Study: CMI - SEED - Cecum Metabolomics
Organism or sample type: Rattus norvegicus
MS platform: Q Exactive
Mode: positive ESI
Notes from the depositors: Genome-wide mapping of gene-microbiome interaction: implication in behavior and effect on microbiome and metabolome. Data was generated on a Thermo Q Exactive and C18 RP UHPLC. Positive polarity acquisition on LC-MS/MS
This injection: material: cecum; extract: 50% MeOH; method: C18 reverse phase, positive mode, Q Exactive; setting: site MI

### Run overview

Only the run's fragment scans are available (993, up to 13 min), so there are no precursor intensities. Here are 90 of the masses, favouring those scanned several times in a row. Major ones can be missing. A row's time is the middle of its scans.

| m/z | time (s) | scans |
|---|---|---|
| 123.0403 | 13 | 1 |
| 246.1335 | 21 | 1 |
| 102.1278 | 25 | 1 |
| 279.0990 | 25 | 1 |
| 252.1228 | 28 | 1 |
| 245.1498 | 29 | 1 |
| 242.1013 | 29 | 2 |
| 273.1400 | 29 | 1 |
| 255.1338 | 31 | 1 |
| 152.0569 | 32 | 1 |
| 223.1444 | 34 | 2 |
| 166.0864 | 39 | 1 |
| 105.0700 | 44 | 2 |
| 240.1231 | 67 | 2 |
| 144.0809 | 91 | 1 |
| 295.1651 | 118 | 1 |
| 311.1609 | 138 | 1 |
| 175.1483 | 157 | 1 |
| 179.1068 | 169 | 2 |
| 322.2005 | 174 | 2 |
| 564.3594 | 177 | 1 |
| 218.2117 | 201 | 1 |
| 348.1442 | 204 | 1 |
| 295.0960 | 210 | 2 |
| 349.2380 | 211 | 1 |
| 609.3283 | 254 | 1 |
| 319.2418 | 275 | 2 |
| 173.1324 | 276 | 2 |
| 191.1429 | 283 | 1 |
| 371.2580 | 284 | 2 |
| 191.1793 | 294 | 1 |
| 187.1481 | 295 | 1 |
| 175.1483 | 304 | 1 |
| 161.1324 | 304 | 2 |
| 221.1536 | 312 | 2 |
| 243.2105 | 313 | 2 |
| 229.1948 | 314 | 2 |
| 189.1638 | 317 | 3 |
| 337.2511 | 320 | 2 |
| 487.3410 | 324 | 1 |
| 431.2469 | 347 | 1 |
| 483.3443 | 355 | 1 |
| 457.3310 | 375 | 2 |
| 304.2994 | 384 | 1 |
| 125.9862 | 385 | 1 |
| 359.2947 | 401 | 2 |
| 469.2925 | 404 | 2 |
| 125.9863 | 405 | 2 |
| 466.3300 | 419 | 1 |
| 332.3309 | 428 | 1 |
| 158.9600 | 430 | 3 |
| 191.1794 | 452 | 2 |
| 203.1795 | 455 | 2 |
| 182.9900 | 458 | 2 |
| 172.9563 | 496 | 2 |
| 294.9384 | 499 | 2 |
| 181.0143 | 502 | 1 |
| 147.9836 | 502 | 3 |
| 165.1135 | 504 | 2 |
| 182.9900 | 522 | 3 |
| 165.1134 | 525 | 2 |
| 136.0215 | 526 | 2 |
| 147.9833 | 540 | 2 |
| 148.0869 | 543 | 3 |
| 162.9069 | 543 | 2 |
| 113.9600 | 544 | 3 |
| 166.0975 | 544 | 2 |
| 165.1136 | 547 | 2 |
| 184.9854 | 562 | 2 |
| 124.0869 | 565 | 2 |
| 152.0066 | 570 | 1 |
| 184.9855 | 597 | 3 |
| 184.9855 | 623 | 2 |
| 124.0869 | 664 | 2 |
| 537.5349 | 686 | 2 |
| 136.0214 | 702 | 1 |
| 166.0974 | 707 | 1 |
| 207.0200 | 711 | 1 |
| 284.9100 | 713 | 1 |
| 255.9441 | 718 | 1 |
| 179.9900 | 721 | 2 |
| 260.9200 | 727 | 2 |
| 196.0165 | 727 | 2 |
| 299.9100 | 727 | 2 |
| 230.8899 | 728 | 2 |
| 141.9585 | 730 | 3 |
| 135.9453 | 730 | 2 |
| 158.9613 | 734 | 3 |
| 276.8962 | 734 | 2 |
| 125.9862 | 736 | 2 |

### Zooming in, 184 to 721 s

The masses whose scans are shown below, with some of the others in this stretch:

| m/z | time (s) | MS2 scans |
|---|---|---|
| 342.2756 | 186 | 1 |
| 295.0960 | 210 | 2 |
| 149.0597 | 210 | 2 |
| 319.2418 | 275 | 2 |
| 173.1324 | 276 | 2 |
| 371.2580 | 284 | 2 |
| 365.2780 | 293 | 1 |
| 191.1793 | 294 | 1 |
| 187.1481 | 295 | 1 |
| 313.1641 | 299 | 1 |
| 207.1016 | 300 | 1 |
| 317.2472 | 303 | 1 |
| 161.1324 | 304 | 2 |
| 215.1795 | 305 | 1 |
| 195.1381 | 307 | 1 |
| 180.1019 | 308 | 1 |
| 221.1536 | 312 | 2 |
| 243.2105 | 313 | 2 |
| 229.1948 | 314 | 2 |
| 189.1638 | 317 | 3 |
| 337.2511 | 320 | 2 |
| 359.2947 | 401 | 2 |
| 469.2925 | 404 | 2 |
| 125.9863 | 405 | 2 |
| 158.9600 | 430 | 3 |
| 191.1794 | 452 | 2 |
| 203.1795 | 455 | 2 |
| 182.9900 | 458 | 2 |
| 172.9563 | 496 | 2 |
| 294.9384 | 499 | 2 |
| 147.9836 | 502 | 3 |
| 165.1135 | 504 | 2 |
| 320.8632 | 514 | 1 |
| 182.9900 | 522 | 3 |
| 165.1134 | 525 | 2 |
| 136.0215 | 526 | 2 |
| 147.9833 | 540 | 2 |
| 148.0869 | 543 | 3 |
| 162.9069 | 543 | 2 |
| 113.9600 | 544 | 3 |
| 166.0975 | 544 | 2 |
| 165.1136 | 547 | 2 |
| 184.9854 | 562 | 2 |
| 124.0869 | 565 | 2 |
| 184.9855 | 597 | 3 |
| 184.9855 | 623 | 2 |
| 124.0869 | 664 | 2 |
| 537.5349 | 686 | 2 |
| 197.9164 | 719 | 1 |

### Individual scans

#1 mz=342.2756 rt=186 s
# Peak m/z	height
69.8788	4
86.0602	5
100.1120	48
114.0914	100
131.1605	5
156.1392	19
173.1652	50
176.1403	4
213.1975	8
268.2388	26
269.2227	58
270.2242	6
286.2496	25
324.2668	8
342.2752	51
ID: Ion formula probably C18H36N3O3+. (p = 0.82).
Peak formulas, by exact mass:
  342.2752 = precursor
  286.2496 = C15H32N3O2+ (C3H4O lost)
  269.2227 = C15H29N2O2+ (C3H7NO lost)
  268.2388 = C15H30N3O+ (C3H6O2 lost)
  176.1403 = C7H18N3O2+
  173.1652 = C9H21N2O+
  156.1392 = C9H18NO+
  114.0914 = C6H12NO+
  100.1120 = C6H14N+
  86.0602 = C4H8NO+

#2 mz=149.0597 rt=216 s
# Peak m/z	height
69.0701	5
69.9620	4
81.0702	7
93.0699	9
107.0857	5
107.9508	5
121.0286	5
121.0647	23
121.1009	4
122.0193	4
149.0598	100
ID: C9H9O2+; most likely C9H8O2 as [M+H]+. No structure assigned. (p = 0.79).
Peak formulas, by exact mass:
  149.0598 = precursor
  121.0647 = C8H9O+ (CO lost)
  121.0286 = C7H5O2+ (C2H4 lost)
  93.0699 = C7H9+ (C2O2 lost)
Candidates for C9H8O2 [M+H]+, with the chance of each:
  0.12 bicyclo[3.3.1]nona-1(8),4-diene-2,3-dione, O=C1C=C2CCC=C(C2)C1=O
  0.04 5,6-dihydro-3H-indene-1,2-dione, O=C1CC2=CCCC=C2C1=O
  0.84 other

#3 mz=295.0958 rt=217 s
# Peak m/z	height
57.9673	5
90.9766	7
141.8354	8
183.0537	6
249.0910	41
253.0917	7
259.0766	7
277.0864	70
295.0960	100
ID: C18H15O4+; most likely C18H14O4 as [M+H]+. No structure assigned. (p = 0.74).
Peak formulas, by exact mass:
  295.0960 = precursor
  277.0864 = C18H13O3+ (H2O lost)
  249.0910 = C17H13O2+ (CH2O2 lost)

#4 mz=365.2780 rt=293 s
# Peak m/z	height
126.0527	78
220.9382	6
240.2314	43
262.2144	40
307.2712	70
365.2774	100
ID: [M+Na]+ of C19H38N2O3: Lauramidopropyl betaine, CCCCCCCCCCCC(=O)NCCC[N+](C)(C)CC(=O)[O-], or an isomer much like it. (p = 0.94). Class: Carboxylic acids and derivatives.
Peak formulas, by exact mass:
  365.2774 = precursor
  307.2712 = C17H36N2NaO+ (C2H2O2 lost)
  262.2144 = C15H29NNaO+
  240.2314 = C15H30NO+
  126.0527 = C4H9NNaO2+

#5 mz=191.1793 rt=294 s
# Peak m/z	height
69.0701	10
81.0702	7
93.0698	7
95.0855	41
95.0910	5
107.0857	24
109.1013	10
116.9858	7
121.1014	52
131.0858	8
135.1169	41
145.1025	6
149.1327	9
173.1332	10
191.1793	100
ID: The ion is C14H23+. (p = 1.00).
Peak formulas, by exact mass:
  191.1793 = precursor
  149.1327 = C11H17+ (C3H6 lost)
  135.1169 = C10H15+ (C4H8 lost)
  121.1014 = C9H13+ (C5H10 lost)
  109.1013 = C8H13+ (C6H10 lost)
  107.0857 = C8H11+ (C6H12 lost)
  95.0855 = C7H11+ (C7H12 lost)
  93.0698 = C7H9+ (C7H14 lost)
  81.0702 = C6H9+
  69.0701 = C5H9+

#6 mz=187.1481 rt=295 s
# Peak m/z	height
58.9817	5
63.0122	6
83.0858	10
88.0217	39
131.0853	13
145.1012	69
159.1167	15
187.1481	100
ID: The ion is C14H19+. (p = 1.00).
Peak formulas, by exact mass:
  187.1481 = precursor
  159.1167 = C12H15+ (C2H4 lost)
  145.1012 = C11H13+ (C3H6 lost)
  131.0853 = C10H11+ (C4H8 lost)
  83.0858 = C6H11+

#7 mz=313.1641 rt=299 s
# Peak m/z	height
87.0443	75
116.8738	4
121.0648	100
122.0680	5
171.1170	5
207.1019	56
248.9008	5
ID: C16H25O6+; most likely C16H24O6 as [M+H]+. No structure assigned. (p = 0.85).
Peak formulas, by exact mass:
  207.1019 = C12H15O3+
  171.1170 = C13H15+
  121.0648 = C8H9O+
  87.0443 = C4H7O2+
Candidates for C16H24O6 [M+H]+, with the chance of each:
  0.16 COc1ccc(CCC(=O)OCCOCCOCCO)cc1 (in silico)
  0.84 other

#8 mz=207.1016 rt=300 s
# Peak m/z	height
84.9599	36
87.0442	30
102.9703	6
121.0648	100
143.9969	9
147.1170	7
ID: The ion is C12H15O3+. (p = 0.99).
Peak formulas, by exact mass:
  121.0648 = C8H9O+ (C4H6O2 lost)
  87.0442 = C4H7O2+

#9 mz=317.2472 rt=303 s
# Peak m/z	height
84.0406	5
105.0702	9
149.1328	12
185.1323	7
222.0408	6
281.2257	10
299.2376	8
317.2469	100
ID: The ion is C21H33O2+. (p = 0.99).
Peak formulas, by exact mass:
  317.2469 = precursor
  299.2376 = C21H31O+ (H2O lost)
  281.2257 = C21H29+ (2 H2O lost)
  185.1323 = C14H17+
  149.1328 = C11H17+
  105.0702 = C8H9+
Candidates for C21H32O2 [M+H]+, with the chance of each:
  0.16 C=CC12CCC(O)CC1=CCC1C2CCC2(C)C1CCC2(C)O
  0.07 pregnenolone, CC(=O)C1CCC2C3CC=C4CC(O)CCC4(C)C3CCC12C
  0.77 other

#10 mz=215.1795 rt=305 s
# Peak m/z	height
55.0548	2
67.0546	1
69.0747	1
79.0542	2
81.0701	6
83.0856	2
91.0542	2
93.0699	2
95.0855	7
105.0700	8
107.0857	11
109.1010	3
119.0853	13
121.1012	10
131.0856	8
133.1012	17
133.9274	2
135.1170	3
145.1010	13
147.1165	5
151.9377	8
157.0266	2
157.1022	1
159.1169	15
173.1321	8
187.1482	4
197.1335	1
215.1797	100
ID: The ion is C16H23+. (p = 1.00).
Peak formulas, by exact mass:
  215.1797 = precursor
  187.1482 = C14H19+ (C2H4 lost)
  173.1321 = C13H17+ (C3H6 lost)
  159.1169 = C12H15+ (C4H8 lost)
  147.1165 = C11H15+ (C5H8 lost)
  145.1010 = C11H13+ (C5H10 lost)
  135.1170 = C10H15+ (C6H8 lost)
  133.1012 = C10H13+ (C6H10 lost)
  131.0856 = C10H11+ (C6H12 lost)
  121.1012 = C9H13+ (C7H10 lost)
  119.0853 = C9H11+ (C7H12 lost)
  109.1010 = C8H13+
  107.0857 = C8H11+
  105.0700 = C8H9+
  95.0855 = C7H11+
  93.0699 = C7H9+
  91.0542 = C7H7+
  83.0856 = C6H11+
  81.0701 = C6H9+
  79.0542 = C6H7+
  67.0546 = C5H7+
  55.0548 = C4H7+

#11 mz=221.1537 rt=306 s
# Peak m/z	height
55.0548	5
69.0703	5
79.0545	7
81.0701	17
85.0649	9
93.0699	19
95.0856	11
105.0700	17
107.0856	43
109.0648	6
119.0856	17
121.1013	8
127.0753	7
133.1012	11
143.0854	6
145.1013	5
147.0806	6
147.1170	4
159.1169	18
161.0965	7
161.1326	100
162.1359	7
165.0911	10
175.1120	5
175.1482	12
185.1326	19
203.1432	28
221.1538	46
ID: C14H21O2+; most likely C14H20O2 as [M+H]+. No structure assigned. (p = 0.86).
Peak formulas, by exact mass:
  221.1538 = precursor
  203.1432 = C14H19O+ (H2O lost)
  185.1326 = C14H17+ (2 H2O lost)
  175.1482 = C13H19+ (CH2O2 lost)
  175.1120 = C12H15O+ (C2H6O lost)
  165.0911 = C10H13O2+ (C4H8 lost)
  161.1326 = C12H17+ (C2H4O2 lost)
  161.0965 = C11H13O+ (C3H8O lost)
  159.1169 = C12H15+ (C2H6O2 lost)
  147.1170 = C11H15+ (C3H6O2 lost)
  147.0806 = C10H11O+ (C4H10O lost)
  145.1013 = C11H13+ (C3H8O2 lost)
  143.0854 = C11H11+
  133.1012 = C10H13+ (C4H8O2 lost)
  127.0753 = C7H11O2+ (C7H10 lost)
  121.1013 = C9H13+
  119.0856 = C9H11+
  109.0648 = C7H9O+
  107.0856 = C8H11+
  105.0700 = C8H9+
  95.0856 = C7H11+
  93.0699 = C7H9+
  85.0649 = C5H9O+
  81.0701 = C6H9+
  79.0545 = C6H7+
  69.0703 = C5H9+
  55.0548 = C4H7+

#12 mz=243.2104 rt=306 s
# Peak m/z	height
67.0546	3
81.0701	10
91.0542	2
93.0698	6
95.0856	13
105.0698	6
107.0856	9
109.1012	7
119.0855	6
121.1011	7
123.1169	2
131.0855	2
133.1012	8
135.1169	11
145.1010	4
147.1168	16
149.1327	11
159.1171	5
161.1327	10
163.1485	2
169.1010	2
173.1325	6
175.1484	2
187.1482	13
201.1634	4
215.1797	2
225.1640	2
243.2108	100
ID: The ion is C18H27+. (p = 1.00).
Peak formulas, by exact mass:
  243.2108 = precursor
  215.1797 = C16H23+ (C2H4 lost)
  201.1634 = C15H21+ (C3H6 lost)
  187.1482 = C14H19+ (C4H8 lost)
  175.1484 = C13H19+ (C5H8 lost)
  173.1325 = C13H17+ (C5H10 lost)
  163.1485 = C12H19+ (C6H8 lost)
  161.1327 = C12H17+ (C6H10 lost)
  159.1171 = C12H15+ (C6H12 lost)
  149.1327 = C11H17+ (C7H10 lost)
  147.1168 = C11H15+ (C7H12 lost)
  145.1010 = C11H13+ (C7H14 lost)
  135.1169 = C10H15+
  133.1012 = C10H13+
  131.0855 = C10H11+
  123.1169 = C9H15+
  121.1011 = C9H13+
  119.0855 = C9H11+
  109.1012 = C8H13+
  107.0856 = C8H11+
  105.0698 = C8H9+
  95.0856 = C7H11+
  93.0698 = C7H9+
  91.0542 = C7H7+
  81.0701 = C6H9+
  67.0546 = C5H7+

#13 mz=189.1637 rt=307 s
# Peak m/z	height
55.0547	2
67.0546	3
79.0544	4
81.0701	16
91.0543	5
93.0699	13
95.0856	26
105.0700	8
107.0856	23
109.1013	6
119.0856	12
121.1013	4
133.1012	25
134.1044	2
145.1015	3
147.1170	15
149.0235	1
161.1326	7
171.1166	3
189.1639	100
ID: The ion is C14H21+. (p = 1.00).
Peak formulas, by exact mass:
  189.1639 = precursor
  161.1326 = C12H17+ (C2H4 lost)
  147.1170 = C11H15+ (C3H6 lost)
  145.1015 = C11H13+ (C3H8 lost)
  133.1012 = C10H13+ (C4H8 lost)
  121.1013 = C9H13+ (C5H8 lost)
  119.0856 = C9H11+ (C5H10 lost)
  109.1013 = C8H13+ (C6H8 lost)
  107.0856 = C8H11+ (C6H10 lost)
  105.0700 = C8H9+ (C6H12 lost)
  95.0856 = C7H11+ (C7H10 lost)
  93.0699 = C7H9+ (C7H12 lost)
  91.0543 = C7H7+ (C7H14 lost)
  81.0701 = C6H9+
  79.0544 = C6H7+
  67.0546 = C5H7+
  55.0547 = C4H7+

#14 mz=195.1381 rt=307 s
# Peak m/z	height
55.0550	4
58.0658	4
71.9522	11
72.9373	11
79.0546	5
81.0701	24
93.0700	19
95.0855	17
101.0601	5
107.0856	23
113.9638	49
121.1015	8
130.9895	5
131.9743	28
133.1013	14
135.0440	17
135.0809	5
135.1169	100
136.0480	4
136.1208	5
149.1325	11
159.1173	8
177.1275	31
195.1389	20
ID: C12H19O2+; most likely C12H18O2 as [M+H]+. No structure assigned. (p = 0.96). Class: Lactones.
Peak formulas, by exact mass:
  195.1389 = precursor
  177.1275 = C12H17O+ (H2O lost)
  159.1173 = C12H15+ (2 H2O lost)
  149.1325 = C11H17+ (CH2O2 lost)
  135.1169 = C10H15+ (C2H4O2 lost)
  135.0809 = C9H11O+ (C3H8O lost)
  133.1013 = C10H13+ (C2H6O2 lost)
  121.1015 = C9H13+ (C3H6O2 lost)
  107.0856 = C8H11+ (C4H8O2 lost)
  101.0601 = C5H9O2+ (C7H10 lost)
  95.0855 = C7H11+
  93.0700 = C7H9+
  81.0701 = C6H9+
  79.0546 = C6H7+
  55.0550 = C4H7+

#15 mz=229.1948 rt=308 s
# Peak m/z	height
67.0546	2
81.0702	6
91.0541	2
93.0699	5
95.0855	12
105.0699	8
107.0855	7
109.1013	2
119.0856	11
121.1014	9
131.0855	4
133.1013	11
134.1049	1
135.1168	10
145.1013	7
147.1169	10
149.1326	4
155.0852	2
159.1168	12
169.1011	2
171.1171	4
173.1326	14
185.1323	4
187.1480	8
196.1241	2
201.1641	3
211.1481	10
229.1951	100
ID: The ion is C17H25+. (p = 0.99).
Peak formulas, by exact mass:
  229.1951 = precursor
  201.1641 = C15H21+ (C2H4 lost)
  187.1480 = C14H19+ (C3H6 lost)
  185.1323 = C14H17+ (C3H8 lost)
  173.1326 = C13H17+ (C4H8 lost)
  171.1171 = C13H15+ (C4H10 lost)
  159.1168 = C12H15+ (C5H10 lost)
  149.1326 = C11H17+ (C6H8 lost)
  147.1169 = C11H15+ (C6H10 lost)
  145.1013 = C11H13+ (C6H12 lost)
  135.1168 = C10H15+ (C7H10 lost)
  133.1013 = C10H13+ (C7H12 lost)
  131.0855 = C10H11+ (C7H14 lost)
  121.1014 = C9H13+
  119.0856 = C9H11+
  109.1013 = C8H13+
  107.0855 = C8H11+
  105.0699 = C8H9+
  95.0855 = C7H11+
  93.0699 = C7H9+
  91.0541 = C7H7+
  81.0702 = C6H9+
  67.0546 = C5H7+

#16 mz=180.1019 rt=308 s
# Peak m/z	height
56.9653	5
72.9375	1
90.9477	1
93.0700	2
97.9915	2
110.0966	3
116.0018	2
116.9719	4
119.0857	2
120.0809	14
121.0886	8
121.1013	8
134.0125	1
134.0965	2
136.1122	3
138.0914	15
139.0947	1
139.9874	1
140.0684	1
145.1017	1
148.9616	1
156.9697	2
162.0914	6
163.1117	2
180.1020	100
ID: The ion is C10H14NO2+. (p = 0.99).
Peak formulas, by exact mass:
  180.1020 = precursor
  162.0914 = C10H12NO+ (H2O lost)
  138.0914 = C8H12NO+ (C2H2O lost)
  136.1122 = C9H14N+ (CO2 lost)
  134.0965 = C9H12N+ (CH2O2 lost)
  121.1013 = C9H13+ (CHNO2 lost)
  121.0886 = C8H11N+•
  120.0809 = C8H10N+ (C2H4O2 lost)
  119.0857 = C9H11+ (CH3NO2 lost)
  110.0966 = C7H12N+ (C3H2O2 lost)
  93.0700 = C7H9+ (C3H5NO2 lost)

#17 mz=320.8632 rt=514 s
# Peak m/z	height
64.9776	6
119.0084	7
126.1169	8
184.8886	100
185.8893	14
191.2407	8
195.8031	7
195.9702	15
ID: Reads as inorganic or metal-containing ion. A better scan would help confirm this. (p = 0.71)

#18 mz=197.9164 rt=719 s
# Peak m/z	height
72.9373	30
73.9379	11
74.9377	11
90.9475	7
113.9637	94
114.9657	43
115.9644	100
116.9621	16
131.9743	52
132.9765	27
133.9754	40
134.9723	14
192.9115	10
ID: Reads as inorganic or metal-containing ion. (p = 0.80)

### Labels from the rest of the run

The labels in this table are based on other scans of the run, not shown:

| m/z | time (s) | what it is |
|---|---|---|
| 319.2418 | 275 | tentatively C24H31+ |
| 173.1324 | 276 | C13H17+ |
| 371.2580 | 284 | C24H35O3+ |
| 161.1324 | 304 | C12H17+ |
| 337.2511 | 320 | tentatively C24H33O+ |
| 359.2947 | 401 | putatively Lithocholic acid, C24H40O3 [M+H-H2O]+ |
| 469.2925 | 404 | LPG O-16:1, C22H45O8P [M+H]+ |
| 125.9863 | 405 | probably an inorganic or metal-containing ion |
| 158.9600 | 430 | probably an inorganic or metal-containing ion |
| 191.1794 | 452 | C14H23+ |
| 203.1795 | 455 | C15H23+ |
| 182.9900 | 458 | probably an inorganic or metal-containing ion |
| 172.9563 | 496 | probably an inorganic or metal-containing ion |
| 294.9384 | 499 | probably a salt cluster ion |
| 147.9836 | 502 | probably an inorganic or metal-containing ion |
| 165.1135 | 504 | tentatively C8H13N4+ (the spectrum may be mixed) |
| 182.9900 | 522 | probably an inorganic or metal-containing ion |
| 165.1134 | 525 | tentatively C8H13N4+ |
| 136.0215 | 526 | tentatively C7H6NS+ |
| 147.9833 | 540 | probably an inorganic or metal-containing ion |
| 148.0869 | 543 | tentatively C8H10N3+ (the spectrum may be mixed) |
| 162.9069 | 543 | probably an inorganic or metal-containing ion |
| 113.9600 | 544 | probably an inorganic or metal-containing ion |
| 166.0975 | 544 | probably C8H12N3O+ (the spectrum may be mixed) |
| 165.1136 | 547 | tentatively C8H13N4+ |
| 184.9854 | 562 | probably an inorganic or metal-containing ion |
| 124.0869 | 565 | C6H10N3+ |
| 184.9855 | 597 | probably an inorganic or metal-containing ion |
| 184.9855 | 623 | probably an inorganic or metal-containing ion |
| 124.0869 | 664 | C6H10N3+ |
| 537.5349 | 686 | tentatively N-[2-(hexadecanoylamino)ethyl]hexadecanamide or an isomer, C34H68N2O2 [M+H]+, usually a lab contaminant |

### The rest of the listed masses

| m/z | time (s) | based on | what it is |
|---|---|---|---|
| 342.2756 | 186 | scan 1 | tentatively C18H36N3O3+ |
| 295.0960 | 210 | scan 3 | probably C18H14O4 [M+H]+ |
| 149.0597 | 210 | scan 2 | probably C9H8O2 [M+H]+ |
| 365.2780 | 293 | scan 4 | Lauramidopropyl betaine or an isomer, C19H38N2O3 [M+Na]+, usually a lab contaminant |
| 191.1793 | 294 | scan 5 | C14H23+ |
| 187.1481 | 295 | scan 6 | C14H19+ |
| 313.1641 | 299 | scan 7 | probably C16H24O6 [M+H]+ |
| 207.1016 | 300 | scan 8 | C12H15O3+ |
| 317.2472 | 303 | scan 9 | C21H33O2+ |
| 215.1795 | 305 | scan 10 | C16H23+ |
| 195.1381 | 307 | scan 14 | probably C12H18O2 [M+H]+ |
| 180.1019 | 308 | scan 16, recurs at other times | C10H14NO2+ (perhaps background, or a peak's tail) |
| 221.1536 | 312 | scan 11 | probably C14H20O2 [M+H]+ |
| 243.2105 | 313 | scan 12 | C18H27+ |
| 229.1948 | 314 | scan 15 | C17H25+ |
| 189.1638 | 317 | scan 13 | C14H21+ |
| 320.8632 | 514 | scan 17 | probably an inorganic or metal-containing ion |
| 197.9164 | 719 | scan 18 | probably an inorganic or metal-containing ion |